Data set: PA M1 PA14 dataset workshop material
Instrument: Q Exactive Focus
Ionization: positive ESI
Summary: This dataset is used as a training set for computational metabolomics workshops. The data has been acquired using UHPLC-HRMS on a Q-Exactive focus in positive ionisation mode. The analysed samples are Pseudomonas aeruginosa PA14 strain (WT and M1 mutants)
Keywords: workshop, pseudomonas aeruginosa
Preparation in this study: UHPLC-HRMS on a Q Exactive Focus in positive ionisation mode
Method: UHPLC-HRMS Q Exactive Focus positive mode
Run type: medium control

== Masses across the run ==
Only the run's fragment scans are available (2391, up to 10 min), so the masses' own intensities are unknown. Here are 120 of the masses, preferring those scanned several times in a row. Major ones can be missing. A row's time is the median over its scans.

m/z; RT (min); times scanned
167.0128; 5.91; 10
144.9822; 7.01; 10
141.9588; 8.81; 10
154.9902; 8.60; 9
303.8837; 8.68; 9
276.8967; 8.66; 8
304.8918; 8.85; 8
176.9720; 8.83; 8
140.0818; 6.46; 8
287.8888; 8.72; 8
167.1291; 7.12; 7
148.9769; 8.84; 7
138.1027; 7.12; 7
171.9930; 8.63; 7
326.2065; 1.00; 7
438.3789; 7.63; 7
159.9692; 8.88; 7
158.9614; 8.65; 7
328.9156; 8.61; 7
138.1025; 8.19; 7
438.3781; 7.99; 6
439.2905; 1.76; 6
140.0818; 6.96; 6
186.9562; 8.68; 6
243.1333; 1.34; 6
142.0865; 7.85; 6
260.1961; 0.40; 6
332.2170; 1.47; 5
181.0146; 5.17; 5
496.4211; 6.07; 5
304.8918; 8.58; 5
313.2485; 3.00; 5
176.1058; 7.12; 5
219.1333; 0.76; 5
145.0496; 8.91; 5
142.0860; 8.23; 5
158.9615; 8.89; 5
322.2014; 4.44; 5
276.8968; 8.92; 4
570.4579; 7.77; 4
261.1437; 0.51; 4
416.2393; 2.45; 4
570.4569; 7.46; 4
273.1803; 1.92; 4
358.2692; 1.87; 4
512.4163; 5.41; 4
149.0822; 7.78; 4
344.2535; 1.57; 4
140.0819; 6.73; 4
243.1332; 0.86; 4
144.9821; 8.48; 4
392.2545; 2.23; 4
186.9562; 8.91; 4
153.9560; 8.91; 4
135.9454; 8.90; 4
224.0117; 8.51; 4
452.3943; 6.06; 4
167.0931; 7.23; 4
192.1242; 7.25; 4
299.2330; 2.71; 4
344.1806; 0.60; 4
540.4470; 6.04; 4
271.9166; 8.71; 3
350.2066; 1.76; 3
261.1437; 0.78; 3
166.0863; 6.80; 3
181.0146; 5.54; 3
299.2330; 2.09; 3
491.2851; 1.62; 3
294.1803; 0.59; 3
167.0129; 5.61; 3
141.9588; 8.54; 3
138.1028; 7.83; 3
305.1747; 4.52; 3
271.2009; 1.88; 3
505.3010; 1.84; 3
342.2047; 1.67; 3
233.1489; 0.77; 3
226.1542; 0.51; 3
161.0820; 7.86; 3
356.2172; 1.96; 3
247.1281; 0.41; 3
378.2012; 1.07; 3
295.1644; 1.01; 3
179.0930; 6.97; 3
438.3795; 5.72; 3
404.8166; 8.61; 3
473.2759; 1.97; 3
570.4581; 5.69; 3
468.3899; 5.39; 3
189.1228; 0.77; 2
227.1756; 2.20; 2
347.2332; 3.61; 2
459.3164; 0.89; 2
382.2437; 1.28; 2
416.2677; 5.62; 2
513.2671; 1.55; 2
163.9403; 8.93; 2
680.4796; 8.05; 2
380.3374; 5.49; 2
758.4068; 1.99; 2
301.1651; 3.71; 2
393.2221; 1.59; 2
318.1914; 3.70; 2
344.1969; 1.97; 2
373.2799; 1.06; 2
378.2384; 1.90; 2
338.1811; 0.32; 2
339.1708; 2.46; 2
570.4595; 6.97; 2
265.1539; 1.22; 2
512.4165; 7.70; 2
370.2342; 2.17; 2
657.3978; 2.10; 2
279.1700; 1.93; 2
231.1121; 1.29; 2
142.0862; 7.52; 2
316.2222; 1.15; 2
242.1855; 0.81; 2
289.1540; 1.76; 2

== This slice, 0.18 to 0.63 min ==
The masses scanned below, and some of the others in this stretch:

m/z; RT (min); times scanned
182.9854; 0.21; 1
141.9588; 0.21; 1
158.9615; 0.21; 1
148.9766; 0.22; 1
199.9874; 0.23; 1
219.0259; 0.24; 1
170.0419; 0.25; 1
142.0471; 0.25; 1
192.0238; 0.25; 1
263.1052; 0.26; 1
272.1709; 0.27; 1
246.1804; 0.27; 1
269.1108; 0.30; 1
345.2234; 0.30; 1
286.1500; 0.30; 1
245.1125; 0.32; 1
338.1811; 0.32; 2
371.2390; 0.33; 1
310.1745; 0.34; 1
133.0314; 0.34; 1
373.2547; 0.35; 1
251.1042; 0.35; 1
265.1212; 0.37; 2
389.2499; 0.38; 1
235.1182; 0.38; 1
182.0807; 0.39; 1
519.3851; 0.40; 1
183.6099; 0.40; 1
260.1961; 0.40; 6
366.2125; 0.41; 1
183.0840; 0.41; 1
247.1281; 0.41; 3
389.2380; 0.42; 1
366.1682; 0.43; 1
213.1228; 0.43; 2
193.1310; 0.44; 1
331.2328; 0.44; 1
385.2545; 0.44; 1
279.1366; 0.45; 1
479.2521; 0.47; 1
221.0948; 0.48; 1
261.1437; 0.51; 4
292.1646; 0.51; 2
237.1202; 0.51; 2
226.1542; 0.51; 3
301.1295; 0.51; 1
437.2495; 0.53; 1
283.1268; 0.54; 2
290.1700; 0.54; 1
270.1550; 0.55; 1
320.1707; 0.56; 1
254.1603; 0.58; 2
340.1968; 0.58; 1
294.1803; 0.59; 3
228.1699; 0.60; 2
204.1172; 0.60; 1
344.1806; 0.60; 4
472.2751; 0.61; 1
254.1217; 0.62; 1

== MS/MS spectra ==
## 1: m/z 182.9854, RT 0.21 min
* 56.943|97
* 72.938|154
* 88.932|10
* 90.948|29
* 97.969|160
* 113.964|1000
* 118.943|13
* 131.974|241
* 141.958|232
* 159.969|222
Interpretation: Reads as inorganic or metal-containing ion.

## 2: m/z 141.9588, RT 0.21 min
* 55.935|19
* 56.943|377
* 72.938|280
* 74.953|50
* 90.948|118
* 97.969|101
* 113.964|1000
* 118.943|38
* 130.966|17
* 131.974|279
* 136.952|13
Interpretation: Reads as inorganic or metal-containing ion.

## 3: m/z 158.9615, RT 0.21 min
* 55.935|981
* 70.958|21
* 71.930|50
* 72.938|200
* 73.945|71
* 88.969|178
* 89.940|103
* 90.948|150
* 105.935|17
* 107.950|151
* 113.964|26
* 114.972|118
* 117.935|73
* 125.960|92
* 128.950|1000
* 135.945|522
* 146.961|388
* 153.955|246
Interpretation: Reads as salt cluster ion.

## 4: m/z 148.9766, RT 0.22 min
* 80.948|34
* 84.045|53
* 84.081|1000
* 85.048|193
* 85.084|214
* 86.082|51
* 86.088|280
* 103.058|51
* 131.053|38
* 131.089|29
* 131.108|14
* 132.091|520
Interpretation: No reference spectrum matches. No confident formula.

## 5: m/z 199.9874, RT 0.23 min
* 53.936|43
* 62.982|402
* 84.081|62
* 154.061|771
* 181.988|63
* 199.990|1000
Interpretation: Reads as inorganic or metal-containing ion. A better scan would help confirm this.

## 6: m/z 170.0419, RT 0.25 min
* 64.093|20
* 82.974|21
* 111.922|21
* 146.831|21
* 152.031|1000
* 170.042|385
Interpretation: [M+Na]+ of C5H9NO4, probably glutamic acid, NC(CCC(=O)O)C(=O)O.
Peaks: 152.031: C5H7NNaO3+ (H2O lost); 170.042: C5H9NNaO4+ (precursor)
Chance of each structure for C5H9NO4 [M+Na]+: glutamic acid, NC(CCC(=O)O)C(=O)O (83%); something else (17%)

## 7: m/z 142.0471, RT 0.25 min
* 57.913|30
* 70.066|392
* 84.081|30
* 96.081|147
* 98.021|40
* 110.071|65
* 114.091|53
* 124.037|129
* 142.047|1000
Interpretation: Ion C4H9NNaO3+, likely [M+Na]+ of C4H9NO3; structure open.
Peaks: 98.021: C2H5NNaO2+ (C2H4O lost); 124.037: C4H7NNaO2+ (H2O lost); 142.047: C4H9NNaO3+ (precursor)
Chance of each structure for C4H9NO3 [M+Na]+: Homoserine, NC(CCO)C(=O)O (26%); threonine, CC(O)C(N)C(=O)O (19%); something else (55%)

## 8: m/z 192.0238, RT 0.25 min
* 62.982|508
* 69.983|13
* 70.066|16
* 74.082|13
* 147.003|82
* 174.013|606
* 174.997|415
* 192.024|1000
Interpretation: Appears at about the same time as scan 6, and together they fit one molecule, C5H9NO4, as [M+Na]+ there and [M+2Na-H]+ here. Without that clue: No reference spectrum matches. No confident formula. Precursor loses NH3 to 174.997, H2O to 174.013, CH3NO to 147.003, C5H7NO3 to 62.982.

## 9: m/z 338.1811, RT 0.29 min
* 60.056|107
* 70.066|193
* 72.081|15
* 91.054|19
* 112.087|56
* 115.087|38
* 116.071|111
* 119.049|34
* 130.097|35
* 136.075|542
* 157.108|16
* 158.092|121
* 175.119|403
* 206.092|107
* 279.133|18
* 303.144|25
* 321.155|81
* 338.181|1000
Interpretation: Likely Kyotorphin, N=C(N)NCCCC(NC(=O)C(N)Cc1ccc(O)cc1)C(=O)O or a close isomer (C15H23N5O4, [M+H]+). Class: Carboxylic acids and derivatives.
Peaks: 70.066: C4H8N+; 112.087: C5H10N3+; 115.087: C5H11N2O+; 116.071: C5H10NO2+; 119.049: C8H7O+; 130.097: C5H12N3O+; 136.075: C8H10NO+; 158.092: C6H12N3O2+ (C9H12N2O2 lost); 175.119: C6H15N4O2+ (C9H9NO2 lost); 206.092: C10H12N3O2+ (C5H12N2O2 lost); 303.144: C15H19N4O3+ (H2O + NH3 lost); 321.155: C15H21N4O4+ (NH3 lost); 338.181: C15H24N5O4+ (precursor)

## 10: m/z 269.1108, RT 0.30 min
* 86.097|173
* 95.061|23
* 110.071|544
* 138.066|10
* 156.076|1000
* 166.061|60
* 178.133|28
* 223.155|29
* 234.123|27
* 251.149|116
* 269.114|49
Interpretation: Likely Val-Glu, CC(C)C(N)C(=O)NC(CCC(=O)O)C(=O)O or a close isomer (C10H18N2O5, [M+Na]+). Class: Carboxylic acids and derivatives. Another ion of the same compound would help confirm this.
Peaks: 86.097: C5H12N+ (C5H6NNaO5 lost); 269.114: C10H18N2NaO5+ (precursor)

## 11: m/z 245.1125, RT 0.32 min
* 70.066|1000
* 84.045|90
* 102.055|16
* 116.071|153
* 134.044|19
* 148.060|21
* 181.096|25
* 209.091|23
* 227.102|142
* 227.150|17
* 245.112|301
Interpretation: [M+H]+ of C10H16N2O5; a weak lead is Glu-Pro, NC(CCC(=O)O)C(=O)N1CCCC1C(=O)O or something close to it. Class: Carboxylic acids and derivatives.
Peaks: 70.066: C4H8N+ (C6H9NO5 lost); 84.045: C4H6NO+ (C6H11NO4 lost); 116.071: C5H10NO2+ (C5H7NO3 lost); 227.102: C10H15N2O4+ (H2O lost); 245.112: C10H17N2O5+ (precursor)

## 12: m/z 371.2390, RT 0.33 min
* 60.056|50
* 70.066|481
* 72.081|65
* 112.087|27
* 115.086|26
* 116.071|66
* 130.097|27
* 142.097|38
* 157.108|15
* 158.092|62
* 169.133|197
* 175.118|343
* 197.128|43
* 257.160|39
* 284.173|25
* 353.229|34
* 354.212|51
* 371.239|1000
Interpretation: [M+H]+ of C16H30N6O4; a weak lead is prolylvalylarginine, CC(C)C(NC(=O)C1CCCN1)C(=O)NC(CCCN=C(N)N)C(=O)O or something close to it.
Peaks: 70.066: C4H8N+; 72.081: C4H10N+; 112.087: C5H10N3+; 115.086: C5H11N2O+; 116.071: C5H10NO2+; 130.097: C5H12N3O+; 142.097: C6H12N3O+; 158.092: C6H12N3O2+; 169.133: C9H17N2O+; 175.118: C6H15N4O2+ (C10H16N2O2 lost); 197.128: C10H17N2O2+ (C6H14N4O2 lost); 257.160: C11H21N4O3+ (C5H10N2O lost); 284.173: C12H22N5O3+ (C4H9NO lost); 353.229: C16H29N6O3+ (H2O lost); 354.212: C16H28N5O4+ (NH3 lost); 371.239: C16H31N6O4+ (precursor)

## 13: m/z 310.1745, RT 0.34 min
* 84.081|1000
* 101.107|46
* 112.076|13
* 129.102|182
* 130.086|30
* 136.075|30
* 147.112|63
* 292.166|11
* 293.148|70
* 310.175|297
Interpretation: [M+H]+ of C15H23N3O4; a weak lead is H-Lys-Tyr-OH, NCCCCC(N)C(=O)NC(Cc1ccc(O)cc1)C(=O)O or something close to it. Class: Carboxylic acids and derivatives.
Peaks: 84.081: C5H10N+; 101.107: C5H13N2+; 129.102: C6H13N2O+ (C9H11NO3 lost); 147.112: C6H15N2O2+ (C9H9NO2 lost); 293.148: C15H21N2O4+ (NH3 lost); 310.175: C15H24N3O4+ (precursor)

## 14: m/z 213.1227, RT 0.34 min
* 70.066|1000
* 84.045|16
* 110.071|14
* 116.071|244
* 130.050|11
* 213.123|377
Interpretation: [M+H]+ of C10H16N2O3; a weak lead is Pro-Pro, O=C(O)C1CCCN1C(=O)C1CCCN1 or something close to it. Class: Carboxylic acids and derivatives.
Peaks: 70.066: C4H8N+ (C6H9NO3 lost); 116.071: C5H10NO2+ (C5H7NO lost); 213.123: C10H17N2O3+ (precursor)

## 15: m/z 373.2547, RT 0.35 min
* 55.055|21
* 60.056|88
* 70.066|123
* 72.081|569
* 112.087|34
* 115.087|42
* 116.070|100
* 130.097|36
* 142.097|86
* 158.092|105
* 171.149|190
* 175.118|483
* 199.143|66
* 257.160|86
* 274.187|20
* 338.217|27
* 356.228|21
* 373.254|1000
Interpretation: [M+H]+ of C16H32N6O4; a weak lead is Val-Val-Arg, CC(C)C(N)C(=O)NC(C(=O)NC(CCCN=C(N)N)C(=O)O)C(C)C or something close to it.
Peaks: 70.066: C4H8N+; 72.081: C4H10N+; 112.087: C5H10N3+; 115.087: C5H11N2O+; 116.070: C5H10NO2+; 130.097: C5H12N3O+; 142.097: C6H12N3O+; 158.092: C6H12N3O2+; 171.149: C9H19N2O+; 175.118: C6H15N4O2+ (C10H18N2O2 lost); 199.143: C10H19N2O2+ (C6H14N4O2 lost); 257.160: C11H21N4O3+ (C5H12N2O lost); 338.217: C16H28N5O3+ (H2O + NH3 lost); 373.254: C16H33N6O4+ (precursor)

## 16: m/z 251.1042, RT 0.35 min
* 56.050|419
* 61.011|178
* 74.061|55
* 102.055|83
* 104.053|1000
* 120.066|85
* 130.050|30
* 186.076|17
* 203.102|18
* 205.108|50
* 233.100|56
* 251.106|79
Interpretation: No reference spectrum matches. No confident formula. Small ions: 120.066 C4H10NO3+, 102.055 C4H8NO2+, 74.061 C3H8NO+.

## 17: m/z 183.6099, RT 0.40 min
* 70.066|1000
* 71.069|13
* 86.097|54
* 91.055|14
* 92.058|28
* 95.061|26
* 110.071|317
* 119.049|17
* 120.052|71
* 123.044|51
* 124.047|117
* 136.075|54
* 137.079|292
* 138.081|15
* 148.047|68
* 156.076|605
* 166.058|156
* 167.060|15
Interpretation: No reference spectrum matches. No confident formula.

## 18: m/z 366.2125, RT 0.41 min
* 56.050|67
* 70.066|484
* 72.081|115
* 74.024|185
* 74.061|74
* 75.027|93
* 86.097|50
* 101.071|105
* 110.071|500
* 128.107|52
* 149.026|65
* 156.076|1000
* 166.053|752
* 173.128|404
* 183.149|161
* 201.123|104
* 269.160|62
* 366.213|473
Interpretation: [M+H]+ of C17H27N5O4; a weak lead is CCC(C)C(NC(=O)C1CCCN1)C(=O)NC(Cc1cnc[nH]1)C(=O)O or something close to it.
Peaks: 56.050: C3H6N+; 70.066: C4H8N+; 72.081: C4H10N+; 74.024: C2H4NO2+; 74.061: C3H8NO+; 86.097: C5H12N+; 101.071: C4H9N2O+; 110.071: C5H8N3+; 128.107: C7H14NO+; 156.076: C6H10N3O2+; 166.053: C11H6N2+•; 173.128: C8H17N2O2+ (C9H11N3O2 lost); 183.149: C10H19N2O+ (C7H9N3O3 lost); 201.123: C9H17N2O3+ (C8H11N3O lost); 269.160: C12H21N4O3+ (C5H7NO lost); 366.213: C17H28N5O4+ (precursor)
Chance of each structure for C17H27N5O4 [M+H]+: CCC(C)C(NC(=O)C1CCCN1)C(=O)NC(Cc1cnc[nH]1)C(=O)O (18%); CC(C)CC(NC(=O)C1CCCN1)C(=O)NC(Cc1cnc[nH]1)C(=O)O (8%); something else (74%)

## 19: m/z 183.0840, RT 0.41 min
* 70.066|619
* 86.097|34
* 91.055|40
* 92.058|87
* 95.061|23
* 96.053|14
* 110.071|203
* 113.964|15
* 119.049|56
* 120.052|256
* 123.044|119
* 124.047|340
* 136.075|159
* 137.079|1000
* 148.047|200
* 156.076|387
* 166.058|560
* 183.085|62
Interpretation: Ion formula C9H12NO3+; adduct and structure open. What was isolated is the M+1 isotope of that ion.

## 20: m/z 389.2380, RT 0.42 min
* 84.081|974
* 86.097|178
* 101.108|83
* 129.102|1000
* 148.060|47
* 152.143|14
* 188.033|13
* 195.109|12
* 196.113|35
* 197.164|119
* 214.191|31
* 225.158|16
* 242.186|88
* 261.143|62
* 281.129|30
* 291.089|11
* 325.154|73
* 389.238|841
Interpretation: [M+H]+ of C17H32N4O6; a weak lead is Lys-Ile-Glu, CCC(C)C(NC(=O)C(N)CCCCN)C(=O)NC(CCC(=O)O)C(=O)O or something close to it. Class: Polypeptides.
Peaks: 84.081: C5H10N+; 86.097: C5H12N+; 101.108: C5H13N2+; 129.102: C6H13N2O+; 148.060: C5H10NO4+; 197.164: C11H21N2O+ (C6H12N2O5 lost); 242.186: C12H24N3O2+ (C5H9NO4 lost); 389.238: C17H33N4O6+ (precursor)
Chance of each structure for C17H32N4O6 [M+H]+: Lys-Ile-Glu, CCC(C)C(NC(=O)C(N)CCCCN)C(=O)NC(CCC(=O)O)C(=O)O (30%); Lys-Leu-Glu, CC(C)CC(NC(=O)C(N)CCCCN)C(=O)NC(CCC(=O)O)C(=O)O (11%); something else (59%)

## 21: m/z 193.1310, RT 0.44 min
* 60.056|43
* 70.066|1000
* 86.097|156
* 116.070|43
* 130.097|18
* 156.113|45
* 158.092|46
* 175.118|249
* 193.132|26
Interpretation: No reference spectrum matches. No confident formula. Small ions: 86.097 C5H12N+, 70.066 C4H8N+.

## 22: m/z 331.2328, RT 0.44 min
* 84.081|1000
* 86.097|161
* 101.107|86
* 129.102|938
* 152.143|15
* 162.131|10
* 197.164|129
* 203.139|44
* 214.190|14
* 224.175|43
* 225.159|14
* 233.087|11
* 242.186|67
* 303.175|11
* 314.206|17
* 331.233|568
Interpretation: [M+H]+ of C15H30N4O4; a weak lead is Lys-Ala-Leu, CC(C)CC(NC(=O)C(C)NC(=O)C(N)CCCCN)C(=O)O or something close to it. Class: Polypeptides.
Peaks: 84.081: C5H10N+; 86.097: C5H12N+; 101.107: C5H13N2+; 129.102: C6H13N2O+; 197.164: C11H21N2O+ (C4H10N2O3 lost); 203.139: C9H19N2O3+ (C6H12N2O lost); 224.175: C12H22N3O+ (C3H9NO3 lost); 242.186: C12H24N3O2+ (C3H7NO2 lost); 331.233: C15H31N4O4+ (precursor)

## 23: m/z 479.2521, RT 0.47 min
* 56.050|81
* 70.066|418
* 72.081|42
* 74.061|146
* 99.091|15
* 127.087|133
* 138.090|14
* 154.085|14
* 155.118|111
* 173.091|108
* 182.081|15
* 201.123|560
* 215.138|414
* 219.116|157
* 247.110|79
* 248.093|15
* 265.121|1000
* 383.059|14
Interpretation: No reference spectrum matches. No confident formula. Small ions: 173.091 C7H13N2O3+, 155.118 C8H15N2O+, 127.087 C6H11N2O+, 74.061 C3H8NO+, 70.066 C4H8N+.

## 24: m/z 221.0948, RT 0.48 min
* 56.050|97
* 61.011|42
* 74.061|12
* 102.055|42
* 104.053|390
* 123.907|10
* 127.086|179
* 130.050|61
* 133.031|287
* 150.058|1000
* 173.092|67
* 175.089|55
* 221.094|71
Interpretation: Likely Alanyl-methionine, CSCCC(NC(=O)C(C)N)C(=O)O or a close isomer (C8H16N2O3S, [M+H]+). Class: Carboxylic acids and derivatives.
Peaks: 56.050: C3H6N+ (C5H11NO3S lost); 61.011: C2H5S+ (C6H12N2O3 lost); 102.055: C4H8NO2+ (C4H9NOS lost); 104.053: C4H10NS+ (C4H7NO3 lost); 127.086: C6H11N2O+ (C2H6O2S lost); 130.050: C5H8NO3+ (C3H9NS lost); 133.031: C5H9O2S+ (C3H8N2O lost); 150.058: C5H12NO2S+ (C3H5NO lost); 173.092: C7H13N2O3+ (CH4S lost); 175.089: C7H15N2OS+ (CH2O2 lost); 221.094: C8H17N2O3S+ (precursor)

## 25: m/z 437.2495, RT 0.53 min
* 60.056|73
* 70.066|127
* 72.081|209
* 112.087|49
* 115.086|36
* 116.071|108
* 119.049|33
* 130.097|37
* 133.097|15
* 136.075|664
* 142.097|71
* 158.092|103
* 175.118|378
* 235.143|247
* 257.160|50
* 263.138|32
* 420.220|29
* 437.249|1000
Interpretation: [M+H]+ of C20H32N6O5; a weak lead is Tyr-Val-Arg, CC(C)C(NC(=O)C(N)Cc1ccc(O)cc1)C(=O)NC(CCCN=C(N)N)C(=O)O or something close to it.
Peaks: 70.066: C4H8N+; 72.081: C4H10N+; 112.087: C5H10N3+; 115.086: C5H11N2O+; 116.071: C5H10NO2+; 119.049: C8H7O+; 130.097: C5H12N3O+; 136.075: C8H10NO+; 142.097: C6H12N3O+; 158.092: C6H12N3O2+; 175.118: C6H15N4O2+; 235.143: C13H19N2O2+; 257.160: C11H21N4O3+ (C9H12N2O2 lost); 263.138: C14H19N2O3+ (C6H14N4O2 lost); 437.249: C20H33N6O5+ (precursor)
Chance of each structure for C20H32N6O5 [M+H]+: Tyr-Val-Arg, CC(C)C(NC(=O)C(N)Cc1ccc(O)cc1)C(=O)NC(CCCN=C(N)N)C(=O)O (24%); something else (76%)

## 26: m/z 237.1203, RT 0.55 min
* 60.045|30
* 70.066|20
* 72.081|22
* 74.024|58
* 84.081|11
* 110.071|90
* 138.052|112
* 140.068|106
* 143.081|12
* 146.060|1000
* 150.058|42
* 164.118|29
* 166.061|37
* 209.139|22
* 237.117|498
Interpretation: Ion C10H18N2NaO3+, likely [M+Na]+ of C10H18N2O3; structure open. Class: Carboxylic acids and derivatives. A better scan would help confirm this.
Peaks: 74.024: C2H4NO2+ (C8H14NNaO lost); 138.052: C5H9NNaO2+ (C5H9NO lost); 140.068: C5H11NNaO2+ (C5H7NO lost); 146.060: C9H8NO+
Chance of each structure for C10H18N2O3 [M+Na]+: H-Pro-Val-OH, CC(C)C(NC(=O)C1CCCN1)C(=O)O (9%); Valylproline, CC(C)C(N)C(=O)N1CCCC1C(=O)O (8%); something else (83%)

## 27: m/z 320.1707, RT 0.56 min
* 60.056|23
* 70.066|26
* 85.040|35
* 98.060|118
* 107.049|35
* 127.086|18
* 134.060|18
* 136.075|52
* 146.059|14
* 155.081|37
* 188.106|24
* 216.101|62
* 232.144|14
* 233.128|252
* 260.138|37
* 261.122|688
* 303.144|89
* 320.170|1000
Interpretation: Likely N=C(N)NCCCC1NC(=O)C(Cc2ccc(O)cc2)NC1=O or a close isomer (C15H21N5O3, [M+H]+). Class: Carboxylic acids and derivatives.
Peaks: 85.040: C3H5N2O+; 98.060: C5H8NO+; 107.049: C7H7O+; 136.075: C8H10NO+ (C7H12N4O2 lost); 155.081: C7H11N2O2+ (C8H11N3O lost); 216.101: C13H14NO2+ (C2H8N4O lost); 233.128: C13H17N2O2+ (C2H5N3O lost); 260.138: C14H18N3O2+ (CH4N2O lost); 261.122: C14H17N2O3+ (CH5N3 lost); 303.144: C15H19N4O3+ (NH3 lost); 320.170: C15H22N5O3+ (precursor)

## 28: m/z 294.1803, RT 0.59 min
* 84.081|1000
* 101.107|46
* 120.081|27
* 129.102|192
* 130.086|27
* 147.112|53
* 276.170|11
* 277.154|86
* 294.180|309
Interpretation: [M+H]+ of C15H23N3O3; a weak lead is Lysylphenylalanine, NCCCCC(N)C(=O)NC(Cc1ccccc1)C(=O)O or something close to it. Class: Carboxylic acids and derivatives.
Peaks: 84.081: C5H10N+; 101.107: C5H13N2+ (C10H11NO3 lost); 129.102: C6H13N2O+ (C9H11NO2 lost); 147.112: C6H15N2O2+ (C9H9NO lost); 277.154: C15H21N2O3+ (NH3 lost); 294.180: C15H24N3O3+ (precursor)

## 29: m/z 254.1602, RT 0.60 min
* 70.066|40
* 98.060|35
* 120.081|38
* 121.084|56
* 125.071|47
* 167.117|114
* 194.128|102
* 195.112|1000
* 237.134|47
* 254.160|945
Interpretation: [M+H]+ of C11H19N5O2; a weak lead is Verpacamide A, NC(N)=NCCCC1NC(=O)C2CCCN2C1=O or something close to it. Class: Carboxylic acids and derivatives.
Peaks: 70.066: C4H8N+ (C7H12N4O2 lost); 125.071: C6H9N2O+ (C5H11N3O lost); 167.117: C9H15N2O+ (C2H5N3O lost); 194.128: C10H16N3O+ (CH4N2O lost); 195.112: C10H15N2O2+ (CH5N3 lost); 237.134: C11H17N4O2+ (NH3 lost); 254.160: C11H20N5O2+ (precursor)

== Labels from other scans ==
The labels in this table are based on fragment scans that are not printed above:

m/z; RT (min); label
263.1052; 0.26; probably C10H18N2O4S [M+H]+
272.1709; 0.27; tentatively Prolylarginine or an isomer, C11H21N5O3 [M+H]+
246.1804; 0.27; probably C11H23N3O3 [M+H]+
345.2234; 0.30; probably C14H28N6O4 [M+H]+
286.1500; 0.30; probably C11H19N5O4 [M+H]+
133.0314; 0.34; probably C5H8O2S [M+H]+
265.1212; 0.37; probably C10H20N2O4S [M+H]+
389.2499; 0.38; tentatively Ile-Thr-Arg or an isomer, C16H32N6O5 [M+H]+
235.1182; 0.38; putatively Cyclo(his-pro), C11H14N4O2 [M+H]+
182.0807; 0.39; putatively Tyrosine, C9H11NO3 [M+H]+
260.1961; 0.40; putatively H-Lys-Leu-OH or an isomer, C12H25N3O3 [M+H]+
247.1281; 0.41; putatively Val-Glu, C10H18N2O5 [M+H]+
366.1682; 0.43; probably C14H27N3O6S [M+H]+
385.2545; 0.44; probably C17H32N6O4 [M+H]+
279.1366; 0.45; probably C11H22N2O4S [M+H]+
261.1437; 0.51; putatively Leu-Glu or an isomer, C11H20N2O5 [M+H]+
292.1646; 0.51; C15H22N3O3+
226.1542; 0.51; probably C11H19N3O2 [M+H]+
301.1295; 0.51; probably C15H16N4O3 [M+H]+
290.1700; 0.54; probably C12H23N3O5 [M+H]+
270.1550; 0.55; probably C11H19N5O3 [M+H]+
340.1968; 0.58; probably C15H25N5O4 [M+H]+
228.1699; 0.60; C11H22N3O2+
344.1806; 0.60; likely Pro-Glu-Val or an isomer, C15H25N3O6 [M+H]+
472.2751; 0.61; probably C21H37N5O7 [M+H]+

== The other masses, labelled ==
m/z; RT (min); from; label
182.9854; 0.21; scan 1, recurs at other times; probably an inorganic or metal-containing ion (perhaps background, or a peak's tail)
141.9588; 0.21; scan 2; probably an inorganic or metal-containing ion
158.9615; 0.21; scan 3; probably a salt cluster ion
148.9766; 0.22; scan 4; unknown
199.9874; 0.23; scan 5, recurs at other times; probably an inorganic or metal-containing ion (perhaps background, or a peak's tail)
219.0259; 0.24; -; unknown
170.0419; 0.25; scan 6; likely glutamic acid, C5H9NO4 [M+Na]+
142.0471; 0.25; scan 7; probably C4H9NO3 [M+Na]+
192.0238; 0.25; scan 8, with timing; probably [M+2Na-H]+ of the molecule that gives 170.0419 (likely glutamic acid)
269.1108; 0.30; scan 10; likely Val-Glu or an isomer, C10H18N2O5 [M+Na]+
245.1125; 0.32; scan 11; tentatively Glu-Pro or an isomer, C10H16N2O5 [M+H]+
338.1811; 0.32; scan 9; likely Kyotorphin or an isomer, C15H23N5O4 [M+H]+
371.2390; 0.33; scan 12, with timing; tentatively prolylvalylarginine or an isomer, C16H30N6O4 [M+H]+, though it may just be [M+H-H2O]+ of the molecule that gives 389.2499 (tentatively Ile-Thr-Arg or an isomer)
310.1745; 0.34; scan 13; tentatively H-Lys-Tyr-OH or an isomer, C15H23N3O4 [M+H]+
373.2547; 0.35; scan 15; tentatively Val-Val-Arg or an isomer, C16H32N6O4 [M+H]+
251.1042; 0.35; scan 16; unknown
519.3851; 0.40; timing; probably [2M+H]+ of the molecule that gives 260.1961 (putatively H-Lys-Leu-OH or an isomer)
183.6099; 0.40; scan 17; unknown
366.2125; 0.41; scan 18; tentatively CCC(C)C(NC(=O)C1CCCN1)C(=O)NC(Cc1cnc[nH]1)C(=O)O or an isomer, C17H27N5O4 [M+H]+
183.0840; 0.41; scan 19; perhaps an isotope peak of C9H12NO3+
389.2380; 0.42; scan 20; tentatively Lys-Ile-Glu or an isomer, C17H32N4O6 [M+H]+
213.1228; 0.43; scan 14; tentatively Pro-Pro or an isomer, C10H16N2O3 [M+H]+
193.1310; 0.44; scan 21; unknown
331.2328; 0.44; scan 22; tentatively Lys-Ala-Leu or an isomer, C15H30N4O4 [M+H]+
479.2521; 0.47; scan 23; unknown
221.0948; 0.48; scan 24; likely Alanyl-methionine or an isomer, C8H16N2O3S [M+H]+
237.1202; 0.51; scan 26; probably C10H18N2O3 [M+Na]+
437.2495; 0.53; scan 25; tentatively Tyr-Val-Arg or an isomer, C20H32N6O5 [M+H]+
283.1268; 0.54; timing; probably [M+Na]+ of the molecule that gives 261.1437 (putatively Leu-Glu or an isomer)
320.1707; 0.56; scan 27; likely N=C(N)NCCCC1NC(=O)C(Cc2ccc(O)cc2)NC1=O or an isomer, C15H21N5O3 [M+H]+
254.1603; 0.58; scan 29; tentatively Verpacamide A or an isomer, C11H19N5O2 [M+H]+
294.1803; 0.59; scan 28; tentatively Lysylphenylalanine or an isomer, C15H23N3O3 [M+H]+
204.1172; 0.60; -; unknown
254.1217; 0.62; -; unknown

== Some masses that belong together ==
- At 0.25 min, 2 masses probably come from one molecule, likely glutamic acid (C5H9NO4): 170.0419 [M+Na]+ and 192.0238 [M+2Na-H]+.
- At 0.40 min, 2 masses probably come from one molecule, putatively H-Lys-Leu-OH or an isomer (C12H25N3O3): 260.1961 [M+H]+ and 519.3851 [2M+H]+.
- At 0.51 min, 2 masses probably come from one molecule, putatively Leu-Glu or an isomer (C11H20N2O5): 261.1437 [M+H]+ and 283.1268 [M+Na]+.